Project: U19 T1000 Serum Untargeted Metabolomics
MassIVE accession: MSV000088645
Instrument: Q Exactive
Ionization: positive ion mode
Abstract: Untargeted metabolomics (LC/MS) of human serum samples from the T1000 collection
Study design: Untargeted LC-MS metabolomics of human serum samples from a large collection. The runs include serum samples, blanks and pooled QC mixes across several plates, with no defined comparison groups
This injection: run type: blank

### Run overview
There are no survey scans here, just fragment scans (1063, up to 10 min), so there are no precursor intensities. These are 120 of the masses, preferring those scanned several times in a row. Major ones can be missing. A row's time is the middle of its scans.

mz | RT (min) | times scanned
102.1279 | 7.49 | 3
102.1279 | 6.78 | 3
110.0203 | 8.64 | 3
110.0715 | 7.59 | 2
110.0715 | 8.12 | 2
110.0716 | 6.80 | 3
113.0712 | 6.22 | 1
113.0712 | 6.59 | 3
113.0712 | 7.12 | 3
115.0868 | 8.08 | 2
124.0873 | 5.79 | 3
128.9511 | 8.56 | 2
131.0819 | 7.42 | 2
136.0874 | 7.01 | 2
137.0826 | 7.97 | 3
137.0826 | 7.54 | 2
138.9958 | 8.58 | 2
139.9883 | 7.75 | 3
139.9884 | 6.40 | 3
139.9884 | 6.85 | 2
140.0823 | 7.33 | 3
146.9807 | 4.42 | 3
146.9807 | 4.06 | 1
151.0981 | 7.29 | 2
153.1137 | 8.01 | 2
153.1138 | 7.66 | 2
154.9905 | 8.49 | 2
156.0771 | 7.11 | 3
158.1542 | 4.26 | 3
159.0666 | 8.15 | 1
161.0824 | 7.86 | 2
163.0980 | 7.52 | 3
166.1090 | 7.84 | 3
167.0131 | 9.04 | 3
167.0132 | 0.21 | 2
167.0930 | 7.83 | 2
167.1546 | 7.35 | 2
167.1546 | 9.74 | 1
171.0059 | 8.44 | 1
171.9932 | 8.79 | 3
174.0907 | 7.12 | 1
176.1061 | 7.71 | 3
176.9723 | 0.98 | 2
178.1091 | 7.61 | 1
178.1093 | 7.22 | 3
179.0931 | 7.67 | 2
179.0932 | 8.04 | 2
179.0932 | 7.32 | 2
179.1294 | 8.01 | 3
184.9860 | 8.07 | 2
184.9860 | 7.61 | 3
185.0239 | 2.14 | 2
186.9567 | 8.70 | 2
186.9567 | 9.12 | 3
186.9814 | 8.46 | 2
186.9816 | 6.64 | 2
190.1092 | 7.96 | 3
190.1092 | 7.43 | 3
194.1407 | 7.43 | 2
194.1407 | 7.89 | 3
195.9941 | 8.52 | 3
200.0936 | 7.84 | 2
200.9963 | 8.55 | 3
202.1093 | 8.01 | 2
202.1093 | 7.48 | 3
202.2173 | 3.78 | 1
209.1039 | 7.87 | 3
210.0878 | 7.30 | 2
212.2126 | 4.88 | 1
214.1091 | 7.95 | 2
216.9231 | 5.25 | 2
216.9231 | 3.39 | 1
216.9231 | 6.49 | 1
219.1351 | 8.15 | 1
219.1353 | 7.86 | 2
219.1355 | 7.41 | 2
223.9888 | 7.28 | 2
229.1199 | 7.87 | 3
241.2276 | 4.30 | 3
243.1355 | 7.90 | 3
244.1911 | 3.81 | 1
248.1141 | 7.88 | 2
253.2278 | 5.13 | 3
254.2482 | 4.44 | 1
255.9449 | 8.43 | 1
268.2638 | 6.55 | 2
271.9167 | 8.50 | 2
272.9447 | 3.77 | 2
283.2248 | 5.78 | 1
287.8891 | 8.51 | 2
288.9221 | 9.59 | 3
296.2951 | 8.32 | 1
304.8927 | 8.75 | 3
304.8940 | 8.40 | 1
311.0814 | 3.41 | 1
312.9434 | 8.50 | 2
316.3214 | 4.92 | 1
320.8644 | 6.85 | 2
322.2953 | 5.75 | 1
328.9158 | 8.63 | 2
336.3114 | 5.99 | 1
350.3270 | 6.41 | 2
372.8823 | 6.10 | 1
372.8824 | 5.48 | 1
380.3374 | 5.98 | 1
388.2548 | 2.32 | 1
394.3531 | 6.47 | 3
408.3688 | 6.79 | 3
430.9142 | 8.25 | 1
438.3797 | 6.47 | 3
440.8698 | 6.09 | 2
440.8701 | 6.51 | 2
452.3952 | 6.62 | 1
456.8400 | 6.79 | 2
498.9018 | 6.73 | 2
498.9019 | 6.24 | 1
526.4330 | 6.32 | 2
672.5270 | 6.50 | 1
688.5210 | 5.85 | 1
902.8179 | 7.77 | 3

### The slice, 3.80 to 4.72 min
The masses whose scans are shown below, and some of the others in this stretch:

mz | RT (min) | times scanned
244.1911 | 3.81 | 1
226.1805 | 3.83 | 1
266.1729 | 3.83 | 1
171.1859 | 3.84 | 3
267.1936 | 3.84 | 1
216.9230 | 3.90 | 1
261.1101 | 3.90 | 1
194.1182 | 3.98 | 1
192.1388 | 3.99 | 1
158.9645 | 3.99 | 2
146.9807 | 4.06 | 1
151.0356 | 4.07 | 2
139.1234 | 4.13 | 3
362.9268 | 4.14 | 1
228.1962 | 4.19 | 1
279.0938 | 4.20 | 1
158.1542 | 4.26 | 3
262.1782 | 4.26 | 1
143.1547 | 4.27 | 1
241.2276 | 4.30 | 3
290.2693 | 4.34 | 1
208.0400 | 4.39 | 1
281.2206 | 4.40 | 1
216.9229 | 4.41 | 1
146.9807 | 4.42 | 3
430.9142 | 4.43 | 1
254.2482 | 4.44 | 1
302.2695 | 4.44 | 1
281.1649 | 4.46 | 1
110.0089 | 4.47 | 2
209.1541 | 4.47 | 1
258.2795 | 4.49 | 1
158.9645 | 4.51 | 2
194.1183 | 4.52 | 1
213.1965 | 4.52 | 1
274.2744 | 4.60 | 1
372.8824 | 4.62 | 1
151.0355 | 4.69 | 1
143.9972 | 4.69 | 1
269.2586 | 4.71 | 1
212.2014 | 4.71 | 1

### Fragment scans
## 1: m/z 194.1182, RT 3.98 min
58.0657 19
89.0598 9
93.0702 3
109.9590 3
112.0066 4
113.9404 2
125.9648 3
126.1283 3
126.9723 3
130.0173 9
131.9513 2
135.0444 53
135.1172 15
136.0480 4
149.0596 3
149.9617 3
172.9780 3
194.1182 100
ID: Tentative composition C11H16NO2+.
Peak formulas, by exact mass:
  194.1182 = C11H16NO2+ (precursor)
  149.0596 = C9H9O2+ (C2H7N lost)
  135.1172 = C10H15+ (CHNO2 lost)
  135.0444 = C8H7O2+ (C3H9N lost)
  93.0702 = C7H9+
  58.0657 = C3H8N+
Structure candidates for C11H16NO2 [M]+, most likely first:
  (3-carboxyphenyl)methyl-trimethylazanium, C[N+](C)(C)Cc1cccc(C(=O)O)c1 0.38
  (4-carboxyphenyl)methyl-trimethylazanium, C[N+](C)(C)Cc1ccc(C(=O)O)cc1 0.05
  something else 0.57

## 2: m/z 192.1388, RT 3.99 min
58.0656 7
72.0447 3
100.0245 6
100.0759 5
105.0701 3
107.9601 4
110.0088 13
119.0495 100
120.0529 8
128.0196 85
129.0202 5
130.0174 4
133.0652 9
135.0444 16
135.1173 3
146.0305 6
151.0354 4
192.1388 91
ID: The ion is C12H18NO+.

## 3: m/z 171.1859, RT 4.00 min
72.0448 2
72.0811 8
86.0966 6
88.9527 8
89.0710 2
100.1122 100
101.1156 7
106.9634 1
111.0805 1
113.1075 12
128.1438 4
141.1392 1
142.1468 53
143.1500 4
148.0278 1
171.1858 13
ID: C10H23N2+; most likely C10H22N2 as [M+H]+. No structure assigned.
Peak formulas, by exact mass:
  171.1858 = C10H23N2+ (precursor)
  128.1438 = C8H18N+ (C2H5N lost)
  113.1075 = C6H13N2+ (C4H10 lost)
  100.1122 = C6H14N+ (C4H9N lost)
  86.0966 = C5H12N+ (C5H11N lost)
  72.0811 = C4H10N+ (C6H13N lost)
Structure candidates for C10H22N2 [M+H]+, most likely first:
  N,N,N',N'-tetraethylethene-1,2-diamine, CCN(C=CN(CC)CC)CC 0.17
  something else 0.83

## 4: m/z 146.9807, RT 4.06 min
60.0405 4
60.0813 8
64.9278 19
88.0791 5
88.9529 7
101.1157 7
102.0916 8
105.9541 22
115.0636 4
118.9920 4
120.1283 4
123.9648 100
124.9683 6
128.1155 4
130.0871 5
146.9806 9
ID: Reads as inorganic or metal-containing ion.

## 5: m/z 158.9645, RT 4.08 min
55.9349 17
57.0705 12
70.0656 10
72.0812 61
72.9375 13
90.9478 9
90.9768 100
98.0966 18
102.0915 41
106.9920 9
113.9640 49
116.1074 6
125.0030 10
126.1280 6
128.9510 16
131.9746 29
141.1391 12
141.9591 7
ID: Reads as salt cluster ion. A better scan would help confirm this.

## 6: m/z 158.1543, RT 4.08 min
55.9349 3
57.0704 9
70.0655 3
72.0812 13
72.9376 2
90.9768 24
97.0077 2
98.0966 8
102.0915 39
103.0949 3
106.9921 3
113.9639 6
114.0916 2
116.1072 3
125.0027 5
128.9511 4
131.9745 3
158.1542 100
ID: C9H20NO+; most likely C9H19NO as [M+H]+. No structure assigned.
Peak formulas, by exact mass:
  158.1542 = C9H20NO+ (precursor)
  116.1072 = C6H14NO+ (C3H6 lost)
  114.0916 = C6H12NO+ (C3H8 lost)
  102.0915 = C5H12NO+ (C4H8 lost)
  98.0966 = C6H12N+ (C3H8O lost)
  72.0812 = C4H10N+ (C5H10O lost)
  70.0655 = C4H8N+ (C5H12O lost)
  57.0704 = C4H9+
Structure candidates for C9H19NO [M+H]+, most likely first:
  N-(2-methylpropyl)pentanamide, CCCCC(=O)NCC(C)C 0.11
  3-methyl-N-(2-methylpropyl)butanamide, CC(C)CNC(=O)CC(C)C 0.08
  N,N-dibutylformamide, CCCCN(C=O)CCCC 0.04
  something else 0.77

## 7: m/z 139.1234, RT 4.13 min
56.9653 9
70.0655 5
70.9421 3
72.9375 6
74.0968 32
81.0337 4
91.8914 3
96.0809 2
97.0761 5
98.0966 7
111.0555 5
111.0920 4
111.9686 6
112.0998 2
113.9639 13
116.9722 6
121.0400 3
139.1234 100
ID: Tentative composition C8H15N2+. A better scan would help confirm this.
Peak formulas, by exact mass:
  139.1234 = C8H15N2+ (precursor)
  111.0920 = C6H11N2+ (C2H4 lost)
  98.0966 = C6H12N+ (C2H3N lost)
  97.0761 = C5H9N2+ (C3H6 lost)
  96.0809 = C6H10N+ (C2H5N lost)
  74.0968 = C4H12N+ (C4H3N lost)
  70.0655 = C4H8N+ (C4H7N lost)

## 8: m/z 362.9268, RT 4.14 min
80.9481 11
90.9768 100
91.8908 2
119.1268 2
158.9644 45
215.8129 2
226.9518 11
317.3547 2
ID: Reads as salt cluster ion.

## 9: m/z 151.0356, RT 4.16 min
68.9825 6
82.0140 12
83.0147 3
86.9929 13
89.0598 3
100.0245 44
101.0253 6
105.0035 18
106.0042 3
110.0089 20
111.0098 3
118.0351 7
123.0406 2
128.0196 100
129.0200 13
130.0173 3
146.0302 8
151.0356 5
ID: Likely magnesium adduct ion: MgC5H7N2O2+.

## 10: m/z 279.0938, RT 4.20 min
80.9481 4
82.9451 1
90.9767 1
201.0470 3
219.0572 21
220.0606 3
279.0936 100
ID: Tentative composition C18H16OP+.

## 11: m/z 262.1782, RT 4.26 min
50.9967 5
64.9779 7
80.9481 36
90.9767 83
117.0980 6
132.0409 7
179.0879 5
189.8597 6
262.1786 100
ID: Reads as inorganic or metal-containing ion. A better scan would help confirm this.

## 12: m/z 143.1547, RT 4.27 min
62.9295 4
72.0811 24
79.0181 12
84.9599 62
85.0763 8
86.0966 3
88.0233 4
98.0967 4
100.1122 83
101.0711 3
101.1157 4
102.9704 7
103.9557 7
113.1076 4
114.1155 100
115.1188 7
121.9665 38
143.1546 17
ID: C8H19N2+; most likely C8H18N2 as [M+H]+. No structure assigned.
Peak formulas, by exact mass:
  143.1546 = C8H19N2+ (precursor)
  100.1122 = C6H14N+ (C2H5N lost)
  85.0763 = C4H9N2+ (C4H10 lost)
  72.0811 = C4H10N+ (C4H9N lost)

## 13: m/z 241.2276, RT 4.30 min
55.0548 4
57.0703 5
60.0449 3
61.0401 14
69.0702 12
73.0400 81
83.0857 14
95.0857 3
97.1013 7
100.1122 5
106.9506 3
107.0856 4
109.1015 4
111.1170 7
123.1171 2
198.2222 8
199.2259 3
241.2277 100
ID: C14H29N2O+; most likely C14H28N2O as [M+H]+. No structure assigned.
Peak formulas, by exact mass:
  241.2277 = C14H29N2O+ (precursor)
  198.2222 = C13H28N+ (HNCO lost)
  111.1170 = C8H15+
  109.1015 = C8H13+
  107.0856 = C8H11+
  100.1122 = C6H14N+
  97.1013 = C7H13+
  95.0857 = C7H11+
  83.0857 = C6H11+
  73.0400 = C2H5N2O+
  69.0702 = C5H9+
  57.0703 = C4H9+
  55.0548 = C4H7+
Structure candidates for C14H28N2O [M+H]+, most likely first:
  4-undecylimidazolidin-2-one, CCCCCCCCCCCC1CNC(=O)N1 0.08
  5,5-dipentyl-1,3-diazinan-2-one, CCCCCC1(CCCCC)CNC(=O)NC1 0.07
  4,5,6-tri(propan-2-yl)-1,3-diazepan-2-one, CC(C)C1CNC(=O)NC(C(C)C)C1C(C)C 0.04
  CCCCCC1(CCCCC)CCNC(=O)N1 (in silico) 0.03
  something else 0.78

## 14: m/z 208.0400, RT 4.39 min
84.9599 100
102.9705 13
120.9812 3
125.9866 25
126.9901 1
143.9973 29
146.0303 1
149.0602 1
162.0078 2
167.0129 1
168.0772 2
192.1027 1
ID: Likely calcium adduct ion: CaC7H10N3O2+.

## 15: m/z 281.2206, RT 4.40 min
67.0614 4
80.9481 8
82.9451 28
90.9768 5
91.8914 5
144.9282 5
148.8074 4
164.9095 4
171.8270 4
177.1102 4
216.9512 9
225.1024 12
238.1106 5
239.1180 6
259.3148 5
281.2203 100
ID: The ion is C14H30N2NaO2+. This ion alone may not settle the call.

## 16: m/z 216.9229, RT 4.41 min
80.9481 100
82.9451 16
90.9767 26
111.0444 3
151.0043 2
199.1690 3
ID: Likely salt cluster ion: C2O2ClF3Na3+.

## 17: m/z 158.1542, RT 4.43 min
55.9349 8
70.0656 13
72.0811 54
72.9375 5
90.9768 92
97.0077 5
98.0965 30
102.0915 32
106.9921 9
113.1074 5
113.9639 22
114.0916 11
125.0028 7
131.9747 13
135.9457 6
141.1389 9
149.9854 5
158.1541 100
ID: C9H20NO+; most likely C9H19NO as [M+H]+. No structure assigned.

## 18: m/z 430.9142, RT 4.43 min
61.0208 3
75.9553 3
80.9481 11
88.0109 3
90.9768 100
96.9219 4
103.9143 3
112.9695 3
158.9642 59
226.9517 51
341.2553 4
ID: Reads as salt cluster ion.

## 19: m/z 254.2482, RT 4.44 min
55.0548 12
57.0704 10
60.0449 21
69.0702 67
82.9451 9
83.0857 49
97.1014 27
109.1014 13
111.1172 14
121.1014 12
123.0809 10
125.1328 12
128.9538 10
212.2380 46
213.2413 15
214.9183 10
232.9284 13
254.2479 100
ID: C16H32NO+; most likely C16H31NO as [M+H]+. No structure assigned.
Peak formulas, by exact mass:
  254.2479 = C16H32NO+ (precursor)
  212.2380 = C14H30N+ (C2H2O lost)
  125.1328 = C9H17+
  123.0809 = C8H11O+
  121.1014 = C9H13+
  111.1172 = C8H15+
  109.1014 = C8H13+
  97.1014 = C7H13+
  83.0857 = C6H11+
  69.0702 = C5H9+
  60.0449 = C2H6NO+
  57.0704 = C4H9+
  55.0548 = C4H7+
Structure candidates for C16H31NO [M+H]+, most likely first:
  N-[(E)-tetradec-2-enyl]acetamide, CCCCCCCCCCCC=CCNC(C)=O 0.22
  something else 0.78

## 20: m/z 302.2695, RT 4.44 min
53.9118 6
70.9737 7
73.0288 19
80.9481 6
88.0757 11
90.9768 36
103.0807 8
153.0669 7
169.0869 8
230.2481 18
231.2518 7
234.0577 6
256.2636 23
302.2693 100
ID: C17H36NO3+; most likely C17H35NO3 as [M+H]+. No structure assigned.

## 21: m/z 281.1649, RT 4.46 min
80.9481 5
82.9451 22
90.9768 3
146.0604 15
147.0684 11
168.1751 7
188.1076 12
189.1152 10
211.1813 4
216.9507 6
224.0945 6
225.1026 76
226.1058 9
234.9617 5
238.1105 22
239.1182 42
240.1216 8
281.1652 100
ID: Tentative composition C18H21N2O+.
Peak formulas, by exact mass:
  281.1652 = C18H21N2O+ (precursor)
  239.1182 = C15H15N2O+ (C3H6 lost)
  238.1105 = C15H14N2O+•
  225.1026 = C14H13N2O+ (C4H8 lost)
  189.1152 = C12H15NO+•
  188.1076 = C12H14NO+ (C6H7N lost)
  147.0684 = C9H9NO+•
  146.0604 = C9H8NO+

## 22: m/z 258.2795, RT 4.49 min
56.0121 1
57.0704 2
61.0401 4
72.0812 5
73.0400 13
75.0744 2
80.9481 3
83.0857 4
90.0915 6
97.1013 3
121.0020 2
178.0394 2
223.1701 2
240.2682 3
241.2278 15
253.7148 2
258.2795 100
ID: Tentative composition C16H36NO+. A better scan would help confirm this.

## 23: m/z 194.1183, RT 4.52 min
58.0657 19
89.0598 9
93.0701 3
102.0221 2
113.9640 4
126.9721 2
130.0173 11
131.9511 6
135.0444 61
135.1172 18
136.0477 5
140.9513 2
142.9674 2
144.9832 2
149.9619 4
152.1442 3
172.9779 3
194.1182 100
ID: Tentative composition C11H16NO2+.
Peak formulas, by exact mass:
  194.1182 = C11H16NO2+ (precursor)
  135.1172 = C10H15+ (CHNO2 lost)
  135.0444 = C8H7O2+ (C3H9N lost)
  93.0701 = C7H9+
  58.0657 = C3H8N+

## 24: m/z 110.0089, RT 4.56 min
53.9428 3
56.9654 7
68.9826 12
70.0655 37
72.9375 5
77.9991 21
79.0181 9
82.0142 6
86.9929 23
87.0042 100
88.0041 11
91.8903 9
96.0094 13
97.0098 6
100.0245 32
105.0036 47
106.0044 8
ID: Likely magnesium adduct ion: MgC3H4NO2+.

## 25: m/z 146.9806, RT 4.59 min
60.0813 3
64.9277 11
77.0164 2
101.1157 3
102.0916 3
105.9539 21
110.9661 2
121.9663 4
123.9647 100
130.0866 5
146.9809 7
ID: Reads as inorganic or metal-containing ion.

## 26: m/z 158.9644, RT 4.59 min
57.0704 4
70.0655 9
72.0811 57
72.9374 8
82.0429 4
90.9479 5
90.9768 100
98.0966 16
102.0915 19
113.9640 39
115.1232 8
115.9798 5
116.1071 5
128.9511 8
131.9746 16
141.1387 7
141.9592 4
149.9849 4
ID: Reads as salt cluster ion. A better scan would help confirm this.

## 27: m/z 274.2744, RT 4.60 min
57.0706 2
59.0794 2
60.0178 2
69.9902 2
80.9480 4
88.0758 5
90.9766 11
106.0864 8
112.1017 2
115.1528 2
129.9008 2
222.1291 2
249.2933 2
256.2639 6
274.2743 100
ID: The ion is C16H36NO2+. A better scan would help confirm this.

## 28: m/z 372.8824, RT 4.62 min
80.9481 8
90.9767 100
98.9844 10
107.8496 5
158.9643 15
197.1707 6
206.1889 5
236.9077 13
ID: Reads as inorganic or metal-containing ion.

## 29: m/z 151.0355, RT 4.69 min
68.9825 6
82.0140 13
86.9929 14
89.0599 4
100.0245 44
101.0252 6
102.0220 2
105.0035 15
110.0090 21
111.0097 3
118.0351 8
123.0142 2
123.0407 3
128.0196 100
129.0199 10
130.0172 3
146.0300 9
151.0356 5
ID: Likely magnesium adduct ion: MgC5H7N2O2+.

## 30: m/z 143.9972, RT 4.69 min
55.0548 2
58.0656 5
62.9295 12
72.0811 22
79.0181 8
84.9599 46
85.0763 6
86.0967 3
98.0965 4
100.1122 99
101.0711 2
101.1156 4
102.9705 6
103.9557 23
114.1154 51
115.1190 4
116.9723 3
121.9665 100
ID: By mass alone: 79.0181 C5H3O+.

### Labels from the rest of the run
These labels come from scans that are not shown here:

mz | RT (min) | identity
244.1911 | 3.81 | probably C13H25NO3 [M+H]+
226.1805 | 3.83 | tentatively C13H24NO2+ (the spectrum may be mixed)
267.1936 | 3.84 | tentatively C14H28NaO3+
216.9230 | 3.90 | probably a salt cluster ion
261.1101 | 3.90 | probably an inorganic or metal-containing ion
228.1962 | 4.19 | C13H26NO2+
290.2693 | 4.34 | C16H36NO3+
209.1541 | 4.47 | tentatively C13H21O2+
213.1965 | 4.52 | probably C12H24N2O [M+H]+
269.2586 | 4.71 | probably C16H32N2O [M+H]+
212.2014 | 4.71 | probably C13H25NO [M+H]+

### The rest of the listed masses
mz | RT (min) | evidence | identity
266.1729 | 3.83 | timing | probably [M+Na]+ of the molecule that gives 244.1911 (C13H25NO3)
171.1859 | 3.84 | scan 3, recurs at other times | probably C10H22N2 [M+H]+ (perhaps background, or a peak's tail)
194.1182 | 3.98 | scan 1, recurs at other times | tentatively C11H16NO2+ (perhaps background, or a peak's tail)
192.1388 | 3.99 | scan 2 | probably C12H18NO+
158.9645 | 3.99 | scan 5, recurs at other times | probably a salt cluster ion (perhaps background, or a peak's tail)
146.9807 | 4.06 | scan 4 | probably an inorganic or metal-containing ion
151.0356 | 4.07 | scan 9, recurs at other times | probably a magnesium adduct ion (perhaps background, or a peak's tail)
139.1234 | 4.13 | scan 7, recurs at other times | tentatively C8H15N2+ (perhaps background, or a peak's tail)
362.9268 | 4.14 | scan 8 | probably a salt cluster ion
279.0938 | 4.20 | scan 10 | tentatively C18H16OP+
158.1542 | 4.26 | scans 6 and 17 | probably C9H19NO [M+H]+
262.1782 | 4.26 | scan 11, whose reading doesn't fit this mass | not assigned
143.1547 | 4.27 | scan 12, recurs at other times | probably C8H18N2 [M+H]+ (perhaps background, or a peak's tail)
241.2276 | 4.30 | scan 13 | probably C14H28N2O [M+H]+
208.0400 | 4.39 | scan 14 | probably a calcium adduct ion
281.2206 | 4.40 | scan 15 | probably C14H30N2NaO2+
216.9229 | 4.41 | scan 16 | probably a salt cluster ion
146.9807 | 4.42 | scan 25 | probably an inorganic or metal-containing ion
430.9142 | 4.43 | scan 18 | probably a salt cluster ion
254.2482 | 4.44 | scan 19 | probably C16H31NO [M+H]+
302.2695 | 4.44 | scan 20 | probably C17H35NO3 [M+H]+
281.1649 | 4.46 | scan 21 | tentatively C18H21N2O+
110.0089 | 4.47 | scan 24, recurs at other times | probably a magnesium adduct ion (perhaps background, or a peak's tail)
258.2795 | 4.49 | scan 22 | tentatively C16H36NO+
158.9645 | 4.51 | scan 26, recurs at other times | probably a salt cluster ion (perhaps background, or a peak's tail)
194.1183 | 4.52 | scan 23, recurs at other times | tentatively C11H16NO2+ (perhaps background, or a peak's tail)
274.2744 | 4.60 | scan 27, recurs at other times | probably C16H36NO2+ (perhaps background, or a peak's tail)
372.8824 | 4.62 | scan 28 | probably an inorganic or metal-containing ion
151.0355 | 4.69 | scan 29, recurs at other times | probably a magnesium adduct ion (perhaps background, or a peak's tail)
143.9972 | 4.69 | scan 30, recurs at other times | not assigned (perhaps background, or a peak's tail)

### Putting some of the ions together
- At 3.81 min, 2 masses probably come from one molecule, C13H25NO3: 244.1911 [M+H]+ and 266.1729 [M+Na]+.